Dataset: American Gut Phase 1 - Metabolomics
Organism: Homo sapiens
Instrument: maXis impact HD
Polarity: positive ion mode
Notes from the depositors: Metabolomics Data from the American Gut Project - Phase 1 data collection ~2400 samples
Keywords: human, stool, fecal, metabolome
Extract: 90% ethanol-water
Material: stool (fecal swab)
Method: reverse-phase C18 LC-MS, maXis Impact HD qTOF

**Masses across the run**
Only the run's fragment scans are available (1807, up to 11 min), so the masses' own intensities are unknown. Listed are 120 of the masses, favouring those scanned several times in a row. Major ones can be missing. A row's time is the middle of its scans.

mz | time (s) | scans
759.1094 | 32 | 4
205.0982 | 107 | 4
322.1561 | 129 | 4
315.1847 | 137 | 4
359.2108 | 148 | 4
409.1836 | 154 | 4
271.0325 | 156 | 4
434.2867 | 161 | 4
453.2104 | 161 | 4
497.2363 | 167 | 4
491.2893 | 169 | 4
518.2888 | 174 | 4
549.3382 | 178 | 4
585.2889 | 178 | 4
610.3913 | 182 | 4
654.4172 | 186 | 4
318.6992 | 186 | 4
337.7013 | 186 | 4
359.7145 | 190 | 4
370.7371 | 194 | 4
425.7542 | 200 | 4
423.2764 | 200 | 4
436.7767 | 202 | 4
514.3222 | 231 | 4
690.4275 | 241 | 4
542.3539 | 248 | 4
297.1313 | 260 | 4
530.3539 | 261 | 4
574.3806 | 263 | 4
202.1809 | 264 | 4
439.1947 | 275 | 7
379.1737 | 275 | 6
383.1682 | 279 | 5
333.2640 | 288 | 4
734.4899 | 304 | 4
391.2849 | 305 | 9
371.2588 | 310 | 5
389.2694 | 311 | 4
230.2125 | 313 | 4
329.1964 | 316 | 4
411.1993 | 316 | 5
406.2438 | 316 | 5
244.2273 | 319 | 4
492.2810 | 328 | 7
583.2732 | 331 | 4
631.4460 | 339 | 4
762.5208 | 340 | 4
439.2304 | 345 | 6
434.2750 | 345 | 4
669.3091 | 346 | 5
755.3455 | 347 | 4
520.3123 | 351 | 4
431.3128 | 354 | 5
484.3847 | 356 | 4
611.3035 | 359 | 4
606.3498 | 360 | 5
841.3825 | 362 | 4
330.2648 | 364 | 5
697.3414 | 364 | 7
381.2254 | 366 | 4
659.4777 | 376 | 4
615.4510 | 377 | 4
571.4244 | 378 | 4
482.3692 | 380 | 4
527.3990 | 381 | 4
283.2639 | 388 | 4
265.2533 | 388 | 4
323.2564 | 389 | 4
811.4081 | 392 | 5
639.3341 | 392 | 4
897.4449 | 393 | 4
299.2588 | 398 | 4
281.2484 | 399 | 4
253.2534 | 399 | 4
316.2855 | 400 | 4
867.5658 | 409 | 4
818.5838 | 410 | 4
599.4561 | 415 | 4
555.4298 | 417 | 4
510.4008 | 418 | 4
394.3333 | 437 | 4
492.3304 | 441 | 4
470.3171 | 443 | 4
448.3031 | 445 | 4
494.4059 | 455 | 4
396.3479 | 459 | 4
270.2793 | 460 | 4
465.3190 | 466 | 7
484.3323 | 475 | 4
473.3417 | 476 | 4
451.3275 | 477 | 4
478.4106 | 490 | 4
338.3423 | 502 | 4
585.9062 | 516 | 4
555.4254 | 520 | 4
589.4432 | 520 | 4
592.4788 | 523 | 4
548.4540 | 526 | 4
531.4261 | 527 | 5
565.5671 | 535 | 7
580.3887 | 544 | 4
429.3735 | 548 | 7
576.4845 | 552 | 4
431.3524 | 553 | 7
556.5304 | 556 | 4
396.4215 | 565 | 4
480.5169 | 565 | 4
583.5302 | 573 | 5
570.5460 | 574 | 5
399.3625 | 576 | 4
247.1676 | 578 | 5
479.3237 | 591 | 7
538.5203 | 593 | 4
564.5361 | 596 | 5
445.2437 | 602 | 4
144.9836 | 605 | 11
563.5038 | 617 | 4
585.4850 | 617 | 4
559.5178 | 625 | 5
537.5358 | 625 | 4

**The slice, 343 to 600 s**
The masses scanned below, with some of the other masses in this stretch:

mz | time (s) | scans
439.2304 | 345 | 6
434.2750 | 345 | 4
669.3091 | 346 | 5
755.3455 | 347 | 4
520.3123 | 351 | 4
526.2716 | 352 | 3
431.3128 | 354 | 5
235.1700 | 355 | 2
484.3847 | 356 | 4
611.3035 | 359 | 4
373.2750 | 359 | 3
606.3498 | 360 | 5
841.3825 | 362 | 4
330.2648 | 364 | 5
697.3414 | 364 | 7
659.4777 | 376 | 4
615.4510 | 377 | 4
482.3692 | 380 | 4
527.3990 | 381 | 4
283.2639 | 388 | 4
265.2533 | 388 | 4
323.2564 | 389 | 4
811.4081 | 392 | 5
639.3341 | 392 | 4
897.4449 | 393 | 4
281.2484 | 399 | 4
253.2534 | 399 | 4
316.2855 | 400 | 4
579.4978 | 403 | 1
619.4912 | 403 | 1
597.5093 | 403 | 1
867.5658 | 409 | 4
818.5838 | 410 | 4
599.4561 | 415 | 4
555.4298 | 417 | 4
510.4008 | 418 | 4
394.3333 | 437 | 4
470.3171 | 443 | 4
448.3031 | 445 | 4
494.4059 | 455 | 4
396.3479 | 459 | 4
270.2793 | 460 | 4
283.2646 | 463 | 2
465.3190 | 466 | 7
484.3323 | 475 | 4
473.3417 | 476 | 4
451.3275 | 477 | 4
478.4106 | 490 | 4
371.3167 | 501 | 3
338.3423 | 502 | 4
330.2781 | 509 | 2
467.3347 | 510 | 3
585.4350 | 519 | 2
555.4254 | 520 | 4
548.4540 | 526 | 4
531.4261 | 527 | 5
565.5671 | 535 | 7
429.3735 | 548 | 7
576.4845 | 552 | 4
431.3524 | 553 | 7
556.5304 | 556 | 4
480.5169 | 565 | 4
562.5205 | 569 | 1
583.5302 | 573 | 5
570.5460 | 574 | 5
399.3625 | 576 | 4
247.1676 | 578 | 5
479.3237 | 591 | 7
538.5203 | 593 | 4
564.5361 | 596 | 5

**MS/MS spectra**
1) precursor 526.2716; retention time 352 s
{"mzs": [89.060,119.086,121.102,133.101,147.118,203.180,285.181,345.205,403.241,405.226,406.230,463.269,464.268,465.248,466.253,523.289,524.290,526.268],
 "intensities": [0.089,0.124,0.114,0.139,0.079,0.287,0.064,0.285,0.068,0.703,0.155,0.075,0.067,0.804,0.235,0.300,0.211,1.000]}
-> By mass alone: 147.118 C11H15+, 121.102 C9H13+, 119.086 C9H11+, 89.060 C4H9O2+. Formula: undetermined. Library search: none.

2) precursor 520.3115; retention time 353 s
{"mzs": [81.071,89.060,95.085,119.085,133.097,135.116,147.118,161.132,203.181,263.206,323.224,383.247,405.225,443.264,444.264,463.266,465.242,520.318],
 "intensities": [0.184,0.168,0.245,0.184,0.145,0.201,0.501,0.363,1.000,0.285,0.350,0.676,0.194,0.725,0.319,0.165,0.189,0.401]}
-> The ion is C25H46NO10+. This scan alone may not settle the call.
Assigned peaks:
520.318: C25H46NO10+ precursor
443.264: C23H39O8+ loss of C2H7NO2
323.224: C19H31O4+
203.181: C15H23+
161.132: C12H17+
147.118: C11H15+
95.085: C7H11+
89.060: C4H9O2+

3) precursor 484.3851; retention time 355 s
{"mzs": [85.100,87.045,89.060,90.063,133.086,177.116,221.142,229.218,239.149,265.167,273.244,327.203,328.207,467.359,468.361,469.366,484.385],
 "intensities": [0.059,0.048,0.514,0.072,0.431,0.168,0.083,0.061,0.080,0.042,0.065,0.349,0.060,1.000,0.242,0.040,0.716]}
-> Tentatively CCCCCCCCCCOCCOCCOCCOCCOCCOCCOCCO or a related isomer (C24H50O8, [M+NH4]+). Class: Organooxygen compounds.
Assigned peaks:
484.385: C24H54NO8+ precursor
467.359: C24H51O8+ loss of NH3
327.203: C14H31O8+
265.167: C12H25O6+
239.149: C10H23O6+
229.218: C14H29O2+
177.116: C11H15NO+•
89.060: C4H9O2+
87.045: C4H7O2+

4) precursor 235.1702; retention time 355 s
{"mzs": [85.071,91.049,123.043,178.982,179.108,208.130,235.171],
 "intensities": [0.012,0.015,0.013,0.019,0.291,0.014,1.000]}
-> Likely 3,5-Ditert-butyl-4-hydroxybenzaldehyde, CC(C)(C)c1cc(C=O)cc(C(C)(C)C)c1O (C15H22O2, [M+H]+). This scan alone may not settle the call.
Assigned peaks:
235.171: C15H23O2+ precursor
179.108: C11H15O2+ from *c1cc(C=O)cc(C(C)(C)C)c1O
Ranked candidates for C15H22O2 [M+H]+:
3,5-Ditert-butyl-4-hydroxybenzaldehyde, CC(C)(C)c1cc(C=O)cc(C(C)(C)C)c1O, p=0.74
3,5-Di-tert-butylsalicylaldehyde, CC(C)(C)c1cc(C=O)c(O)c(C(C)(C)C)c1, p=0.11
something else, p=0.15

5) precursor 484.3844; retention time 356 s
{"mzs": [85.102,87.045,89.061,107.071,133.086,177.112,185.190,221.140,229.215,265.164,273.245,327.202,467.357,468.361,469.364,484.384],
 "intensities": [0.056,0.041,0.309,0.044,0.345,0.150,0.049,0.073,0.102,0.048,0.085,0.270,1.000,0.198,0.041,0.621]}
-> Tentatively CCCCCCCCCCOCCOCCOCCOCCOCCOCCOCCO or a related isomer (C24H50O8, [M+NH4]+). Class: Organooxygen compounds.
Assigned peaks:
484.384: C24H54NO8+ precursor
467.357: C24H51O8+ loss of NH3
327.202: C14H31O8+
221.140: C10H21O5+
185.190: C12H25O+
177.112: C8H17O4+
107.071: C4H11O3+
87.045: C4H7O2+
85.102: C6H13+

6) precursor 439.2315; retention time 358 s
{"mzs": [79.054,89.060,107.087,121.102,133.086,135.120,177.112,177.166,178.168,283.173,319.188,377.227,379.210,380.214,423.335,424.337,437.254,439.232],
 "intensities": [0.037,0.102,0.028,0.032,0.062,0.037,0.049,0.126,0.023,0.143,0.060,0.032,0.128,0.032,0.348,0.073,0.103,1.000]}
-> C21H36NaO8+; most likely C21H36O8 as [M+Na]+. No structure assigned.

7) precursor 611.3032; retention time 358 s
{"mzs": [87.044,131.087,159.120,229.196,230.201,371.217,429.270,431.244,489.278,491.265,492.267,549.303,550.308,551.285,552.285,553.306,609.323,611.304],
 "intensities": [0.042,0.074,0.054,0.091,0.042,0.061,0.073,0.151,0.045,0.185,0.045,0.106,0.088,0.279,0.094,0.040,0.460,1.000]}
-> Best ion formula, uncertain: C29H48NaO12+. This scan alone may not settle the call.
Assigned peaks:
611.304: C29H48NaO12+ precursor
553.306: C29H45O10+
551.285: C27H44NaO10+ loss of C2H4O2
549.303: C28H46NaO9+ loss of CH2O3
431.244: C23H36NaO6+
429.270: C19H41O10+
229.196: C17H25+
131.087: C10H11+
87.044: C4H7O2+

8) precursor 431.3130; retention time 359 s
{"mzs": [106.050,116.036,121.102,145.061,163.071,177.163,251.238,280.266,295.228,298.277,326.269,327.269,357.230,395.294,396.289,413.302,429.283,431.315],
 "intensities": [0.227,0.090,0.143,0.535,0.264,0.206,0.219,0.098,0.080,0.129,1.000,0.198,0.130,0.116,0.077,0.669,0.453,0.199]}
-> Best ion formula, uncertain: C27H43O4+. This scan alone may not settle the call. Some main peaks are unassigned, so the spectrum may be mixed.

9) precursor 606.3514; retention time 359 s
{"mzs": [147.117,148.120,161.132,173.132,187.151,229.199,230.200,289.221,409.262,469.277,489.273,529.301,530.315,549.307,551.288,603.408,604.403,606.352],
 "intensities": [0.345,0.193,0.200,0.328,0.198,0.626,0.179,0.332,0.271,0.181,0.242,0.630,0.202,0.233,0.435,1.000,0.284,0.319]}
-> Best ion formula, uncertain: C29H52NO12+. This scan alone may not settle the call.

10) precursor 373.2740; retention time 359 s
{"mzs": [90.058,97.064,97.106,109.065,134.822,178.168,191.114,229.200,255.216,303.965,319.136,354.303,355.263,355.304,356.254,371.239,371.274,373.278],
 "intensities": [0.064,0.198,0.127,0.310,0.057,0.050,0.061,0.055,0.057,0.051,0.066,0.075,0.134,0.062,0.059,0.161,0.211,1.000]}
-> The ion is C24H37O3+.

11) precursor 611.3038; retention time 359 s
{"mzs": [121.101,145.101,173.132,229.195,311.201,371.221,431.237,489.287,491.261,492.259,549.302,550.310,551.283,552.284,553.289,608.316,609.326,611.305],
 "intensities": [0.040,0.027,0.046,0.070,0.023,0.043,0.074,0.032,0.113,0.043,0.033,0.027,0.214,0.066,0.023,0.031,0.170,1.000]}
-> Best ion formula, uncertain: C29H48NaO12+. This scan alone may not settle the call.
Assigned peaks:
611.305: C29H48NaO12+ precursor
551.283: C27H44NaO10+ loss of C2H4O2
549.302: C28H46NaO9+ loss of CH2O3
491.261: C25H40NaO8+
371.221: C21H32NaO4+
145.101: C11H13+
121.101: C9H13+

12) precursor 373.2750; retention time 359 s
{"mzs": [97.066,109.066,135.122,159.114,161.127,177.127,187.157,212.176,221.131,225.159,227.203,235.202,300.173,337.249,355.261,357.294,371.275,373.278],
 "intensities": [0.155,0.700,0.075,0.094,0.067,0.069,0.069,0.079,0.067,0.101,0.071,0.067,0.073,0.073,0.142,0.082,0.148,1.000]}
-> Formula: undetermined. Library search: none.

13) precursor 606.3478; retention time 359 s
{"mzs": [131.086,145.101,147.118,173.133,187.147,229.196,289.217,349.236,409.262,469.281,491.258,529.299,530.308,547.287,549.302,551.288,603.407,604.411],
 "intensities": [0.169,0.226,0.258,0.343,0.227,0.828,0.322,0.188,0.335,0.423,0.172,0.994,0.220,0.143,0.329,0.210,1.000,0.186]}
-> Best ion formula, uncertain: C29H52NO12+. This scan alone may not settle the call.

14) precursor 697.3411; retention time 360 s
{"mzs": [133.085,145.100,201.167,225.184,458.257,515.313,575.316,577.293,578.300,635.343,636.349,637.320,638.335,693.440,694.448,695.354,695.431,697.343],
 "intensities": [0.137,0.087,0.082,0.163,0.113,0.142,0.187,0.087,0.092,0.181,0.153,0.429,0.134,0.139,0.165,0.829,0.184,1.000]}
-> Best ion formula, uncertain: C33H54NaO14+. This scan alone may not settle the call.

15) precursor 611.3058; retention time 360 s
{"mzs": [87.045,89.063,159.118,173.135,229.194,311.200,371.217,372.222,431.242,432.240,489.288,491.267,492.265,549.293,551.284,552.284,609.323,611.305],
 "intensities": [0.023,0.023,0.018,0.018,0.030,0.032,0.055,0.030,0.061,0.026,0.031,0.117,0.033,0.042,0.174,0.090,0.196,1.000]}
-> Best ion formula, uncertain: C29H48NaO12+. This scan alone may not settle the call.
Assigned peaks:
611.305: C29H48NaO12+ precursor
551.284: C27H44NaO10+ loss of C2H4O2
491.267: C27H39O8+
489.288: C28H41O7+
432.240: C21H36O9+•
431.242: C23H36NaO6+
159.118: C12H15+
87.045: C4H7O2+

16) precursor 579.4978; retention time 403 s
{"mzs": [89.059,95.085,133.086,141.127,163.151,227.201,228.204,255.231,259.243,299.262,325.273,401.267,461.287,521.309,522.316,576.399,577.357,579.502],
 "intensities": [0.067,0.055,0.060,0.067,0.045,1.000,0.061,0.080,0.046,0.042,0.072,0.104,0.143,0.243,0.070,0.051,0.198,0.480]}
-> Best ion formula, uncertain: C36H67O5+. This ion alone may not settle the call.
Assigned peaks:
579.502: C36H67O5+ precursor
325.273: C20H37O3+
259.243: C19H31+
227.201: C14H27O2+
141.127: C9H17O+
95.085: C7H11+

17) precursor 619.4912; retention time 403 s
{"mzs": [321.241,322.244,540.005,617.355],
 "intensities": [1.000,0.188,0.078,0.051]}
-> The ion is C36H68NaO6+.
Assigned peaks:
321.241: C18H34NaO3+

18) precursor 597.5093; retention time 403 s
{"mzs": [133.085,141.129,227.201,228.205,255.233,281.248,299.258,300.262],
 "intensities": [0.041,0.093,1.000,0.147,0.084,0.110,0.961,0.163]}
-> Best ion formula, uncertain: C36H69O6+.
Assigned peaks:
299.258: C18H35O3+
281.248: C18H33O2+
255.233: C16H31O2+
227.201: C14H27O2+
141.129: C9H17O+

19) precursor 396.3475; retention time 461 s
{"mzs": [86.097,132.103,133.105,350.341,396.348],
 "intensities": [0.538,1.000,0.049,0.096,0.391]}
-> [M+H]+ of FA 18:1 amide of leucine, C24H45NO3; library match, given at the level the spectrum supports. The chain is known only by its carbons and double bonds. Class: N-acyl amide.
Assigned peaks:
396.348: C24H46NO3+ precursor
350.341: C23H44NO+ loss of CH2O2
132.103: C6H14NO2+
86.097: C5H12N+

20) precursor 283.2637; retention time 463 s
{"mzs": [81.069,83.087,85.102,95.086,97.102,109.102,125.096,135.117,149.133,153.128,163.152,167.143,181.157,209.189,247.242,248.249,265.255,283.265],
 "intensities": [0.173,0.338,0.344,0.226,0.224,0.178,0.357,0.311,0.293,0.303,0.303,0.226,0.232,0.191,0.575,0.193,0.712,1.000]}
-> The ion is C18H35O2+.
Assigned peaks:
283.265: C18H35O2+ precursor
265.255: C18H33O+ loss of H2O
247.242: C18H31+ loss of 2 H2O
167.143: C11H19O+
153.128: C10H17O+
149.133: C11H17+
135.117: C10H15+
125.096: C8H13O+
109.102: C8H13+
97.102: C7H13+
95.086: C7H11+
85.102: C6H13+
83.087: C6H11+
81.069: C6H9+

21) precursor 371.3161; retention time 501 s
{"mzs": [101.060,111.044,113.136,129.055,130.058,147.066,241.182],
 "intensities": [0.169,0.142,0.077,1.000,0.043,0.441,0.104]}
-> C22H42O4, [M+H]+: Di(2-ethylhexyl) adipate or an isomer (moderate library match). CCCCC(CC)COC(=O)CCCCC(=O)OCC(CC)CCCC.
Assigned peaks:
241.182: C14H25O3+
147.066: C6H11O4+
129.055: C6H9O3+
111.044: C6H7O2+
101.060: C5H9O2+

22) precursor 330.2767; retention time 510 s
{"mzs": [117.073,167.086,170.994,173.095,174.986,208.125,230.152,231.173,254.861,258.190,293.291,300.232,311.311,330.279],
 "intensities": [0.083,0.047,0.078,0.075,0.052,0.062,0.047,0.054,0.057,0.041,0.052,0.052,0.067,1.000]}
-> Best ion formula, uncertain: C20H37NNaO+. This ion alone may not settle the call.

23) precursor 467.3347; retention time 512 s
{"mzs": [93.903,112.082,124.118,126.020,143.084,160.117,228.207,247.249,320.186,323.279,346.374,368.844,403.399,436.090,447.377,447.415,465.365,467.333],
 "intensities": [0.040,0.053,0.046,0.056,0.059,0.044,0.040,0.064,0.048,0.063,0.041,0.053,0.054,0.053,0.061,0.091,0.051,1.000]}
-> Best ion formula, uncertain: C25H48NaO6+. This ion alone may not settle the call.

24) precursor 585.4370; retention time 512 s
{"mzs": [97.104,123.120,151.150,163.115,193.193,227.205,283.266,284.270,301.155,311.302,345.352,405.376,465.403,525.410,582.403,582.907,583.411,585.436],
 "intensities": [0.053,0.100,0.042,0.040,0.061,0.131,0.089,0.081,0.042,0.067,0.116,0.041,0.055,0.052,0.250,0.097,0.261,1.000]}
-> Best ion formula, uncertain: C31H62NaO8+. This scan alone may not settle the call.

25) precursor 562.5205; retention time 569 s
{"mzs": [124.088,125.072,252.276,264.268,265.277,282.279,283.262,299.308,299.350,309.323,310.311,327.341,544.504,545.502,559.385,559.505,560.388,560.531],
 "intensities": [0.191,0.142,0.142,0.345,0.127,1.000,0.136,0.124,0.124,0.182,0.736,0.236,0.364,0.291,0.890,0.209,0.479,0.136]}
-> [M+H]+ of Cer 18:1;O2/18:2, C36H67NO3 (rule-based lipid annotation).
Assigned peaks:
310.311: C20H40NO+
282.279: C18H36NO+
264.268: C18H34N+

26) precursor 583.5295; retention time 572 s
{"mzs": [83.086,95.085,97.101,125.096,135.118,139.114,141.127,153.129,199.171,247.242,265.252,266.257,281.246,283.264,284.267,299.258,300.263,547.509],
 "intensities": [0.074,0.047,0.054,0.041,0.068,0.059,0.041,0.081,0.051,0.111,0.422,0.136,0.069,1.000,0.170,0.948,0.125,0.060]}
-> C36H71O5+; most likely C36H70O5 as [M+H]+. No structure assigned. Class: Fatty Acyls.
Assigned peaks:
547.509: C36H67O3+ loss of 2 H2O
299.258: C18H35O3+
283.264: C18H35O2+
265.252: C18H33O+
247.242: C18H31+
199.171: C12H23O2+
153.129: C10H17O+
141.127: C9H17O+
135.118: C10H15+
125.096: C8H13O+
97.101: C7H13+
95.085: C7H11+
83.086: C6H11+
Ranked candidates for C36H70O5 [M+H]+:
12-(12-hydroxyoctadecanoyloxy)octadecanoic acid, CCCCCCC(O)CCCCCCCCCCC(=O)OC(CCCCCC)CCCCCCCCCCC(=O)O, p=0.13
12-(7-hydroxyoctadecanoyloxy)octadecanoic acid, CCCCCCCCCCCC(O)CCCCCC(=O)OC(CCCCCC)CCCCCCCCCCC(=O)O, p=0.06
something else, p=0.81

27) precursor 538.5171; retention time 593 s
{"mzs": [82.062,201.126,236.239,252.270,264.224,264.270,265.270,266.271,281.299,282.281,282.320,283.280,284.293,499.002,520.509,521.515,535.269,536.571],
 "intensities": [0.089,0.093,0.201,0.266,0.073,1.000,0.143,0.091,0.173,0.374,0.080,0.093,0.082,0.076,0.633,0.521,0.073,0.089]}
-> [M+H]+ of Cer 18:1;O2/16:0, C34H67NO3 (rule-based lipid annotation).
Assigned peaks:
520.509: C34H66NO2+ loss of H2O
282.281: C18H36NO+
264.270: C18H34N+
252.270: C17H34N+
236.239: C16H30N+

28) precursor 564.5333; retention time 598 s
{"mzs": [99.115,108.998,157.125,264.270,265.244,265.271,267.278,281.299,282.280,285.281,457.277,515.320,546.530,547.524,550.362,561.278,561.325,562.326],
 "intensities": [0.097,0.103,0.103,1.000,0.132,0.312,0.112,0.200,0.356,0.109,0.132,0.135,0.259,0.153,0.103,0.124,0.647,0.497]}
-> Level 3: Cer 18:1;O2/18:1 | C36H69NO3 | [M+H]+.
Assigned peaks:
546.530: C36H68NO2+ loss of H2O
285.281: C18H37O2+
282.280: C18H36NO+
264.270: C18H34N+

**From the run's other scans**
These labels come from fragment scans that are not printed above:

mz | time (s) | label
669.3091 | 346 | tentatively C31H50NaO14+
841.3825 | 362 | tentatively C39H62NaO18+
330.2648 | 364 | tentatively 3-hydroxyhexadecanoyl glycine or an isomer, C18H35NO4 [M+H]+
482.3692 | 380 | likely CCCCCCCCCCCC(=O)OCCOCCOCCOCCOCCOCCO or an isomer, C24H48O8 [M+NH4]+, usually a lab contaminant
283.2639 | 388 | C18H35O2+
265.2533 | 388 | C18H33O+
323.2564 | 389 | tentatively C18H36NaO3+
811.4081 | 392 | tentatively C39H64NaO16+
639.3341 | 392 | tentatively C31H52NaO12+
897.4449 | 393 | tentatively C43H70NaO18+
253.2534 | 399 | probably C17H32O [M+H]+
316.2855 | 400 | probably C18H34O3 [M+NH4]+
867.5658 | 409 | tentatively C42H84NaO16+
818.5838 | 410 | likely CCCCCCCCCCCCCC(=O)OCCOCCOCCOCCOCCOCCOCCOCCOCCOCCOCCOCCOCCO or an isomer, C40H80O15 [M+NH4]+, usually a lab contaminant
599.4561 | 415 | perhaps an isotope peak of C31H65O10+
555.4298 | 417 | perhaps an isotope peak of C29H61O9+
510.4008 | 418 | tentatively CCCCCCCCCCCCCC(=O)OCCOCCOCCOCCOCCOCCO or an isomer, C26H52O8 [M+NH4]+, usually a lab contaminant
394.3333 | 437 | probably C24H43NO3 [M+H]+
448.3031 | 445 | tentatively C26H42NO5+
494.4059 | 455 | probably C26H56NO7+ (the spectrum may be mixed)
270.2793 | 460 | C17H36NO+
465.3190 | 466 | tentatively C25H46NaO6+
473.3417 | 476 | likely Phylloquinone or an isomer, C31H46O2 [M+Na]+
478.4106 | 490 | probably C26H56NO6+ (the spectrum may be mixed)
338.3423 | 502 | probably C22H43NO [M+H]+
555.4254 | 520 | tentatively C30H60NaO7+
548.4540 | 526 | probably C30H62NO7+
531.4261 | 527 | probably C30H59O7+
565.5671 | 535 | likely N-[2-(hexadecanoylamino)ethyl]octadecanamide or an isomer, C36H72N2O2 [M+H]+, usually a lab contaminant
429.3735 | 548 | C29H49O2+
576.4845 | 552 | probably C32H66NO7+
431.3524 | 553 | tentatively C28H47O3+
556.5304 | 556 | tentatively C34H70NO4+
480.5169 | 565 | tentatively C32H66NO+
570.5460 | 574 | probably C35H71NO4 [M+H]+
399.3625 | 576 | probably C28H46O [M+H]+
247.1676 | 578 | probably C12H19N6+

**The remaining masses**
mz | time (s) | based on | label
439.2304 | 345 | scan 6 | probably C21H36O8 [M+Na]+
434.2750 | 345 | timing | probably [M+NH4]+ of the molecule that gives 439.2304 (C21H36O8)
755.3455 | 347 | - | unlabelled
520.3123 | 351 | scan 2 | probably C25H46NO10+
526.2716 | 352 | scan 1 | unlabelled
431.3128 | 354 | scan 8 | tentatively C27H43O4+ (the spectrum may be mixed)
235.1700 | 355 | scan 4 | likely 3,5-Ditert-butyl-4-hydroxybenzaldehyde, C15H22O2 [M+H]+, usually a lab contaminant
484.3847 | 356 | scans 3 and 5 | tentatively CCCCCCCCCCOCCOCCOCCOCCOCCOCCOCCO or an isomer, C24H50O8 [M+NH4]+, usually a lab contaminant
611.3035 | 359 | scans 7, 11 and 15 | tentatively C29H48NaO12+
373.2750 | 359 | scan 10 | probably C24H37O3+
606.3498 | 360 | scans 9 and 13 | tentatively C29H52NO12+
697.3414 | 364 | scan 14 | tentatively C33H54NaO14+
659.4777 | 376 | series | probably a PEG-type polymer or detergent, in a series 44.026 Da apart in neutral mass
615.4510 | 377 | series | probably a PEG-type polymer or detergent, in a series 44.026 Da apart in neutral mass
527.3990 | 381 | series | probably a PEG-type polymer or detergent, in a series 44.026 Da apart in neutral mass
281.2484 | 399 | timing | probably [M+H-H2O]+ of the molecule that gives 316.2855 (C18H34O3)
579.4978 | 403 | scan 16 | tentatively C36H67O5+
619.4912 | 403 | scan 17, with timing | probably [2M+Na]+ of the molecule that gives 316.2855 (C18H34O3)
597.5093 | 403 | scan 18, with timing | probably [2M+H]+ of the molecule that gives 316.2855 (C18H34O3)
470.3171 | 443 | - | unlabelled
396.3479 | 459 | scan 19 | putatively FA 18:1 amide of leucine, C24H45NO3 [M+H]+
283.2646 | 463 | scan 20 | C18H35O2+
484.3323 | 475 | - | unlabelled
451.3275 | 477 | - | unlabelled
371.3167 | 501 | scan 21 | tentatively Di(2-ethylhexyl) adipate or an isomer, C22H42O4 [M+H]+, usually a lab contaminant
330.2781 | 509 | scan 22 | tentatively C20H37NNaO+
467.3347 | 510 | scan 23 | tentatively C25H48NaO6+
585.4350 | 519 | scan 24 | tentatively C31H62NaO8+
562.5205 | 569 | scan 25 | Cer 18:1;O2/18:2, C36H67NO3 [M+H]+
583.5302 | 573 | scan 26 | probably C36H70O5 [M+H]+
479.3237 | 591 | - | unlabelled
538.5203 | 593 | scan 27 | Cer 18:1;O2/16:0, C34H67NO3 [M+H]+
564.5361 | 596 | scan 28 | Cer 18:1;O2/18:1, C36H69NO3 [M+H]+

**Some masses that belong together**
- At 345 s, 2 masses probably come from one molecule, C21H36O8: 439.2304 [M+Na]+ and 434.2750 [M+NH4]+.
- At 400 s, 4 masses probably come from one molecule, C18H34O3: 316.2855 [M+NH4]+, 281.2484 [M+H-H2O]+, 597.5093 [2M+H]+ and 619.4912 [2M+Na]+.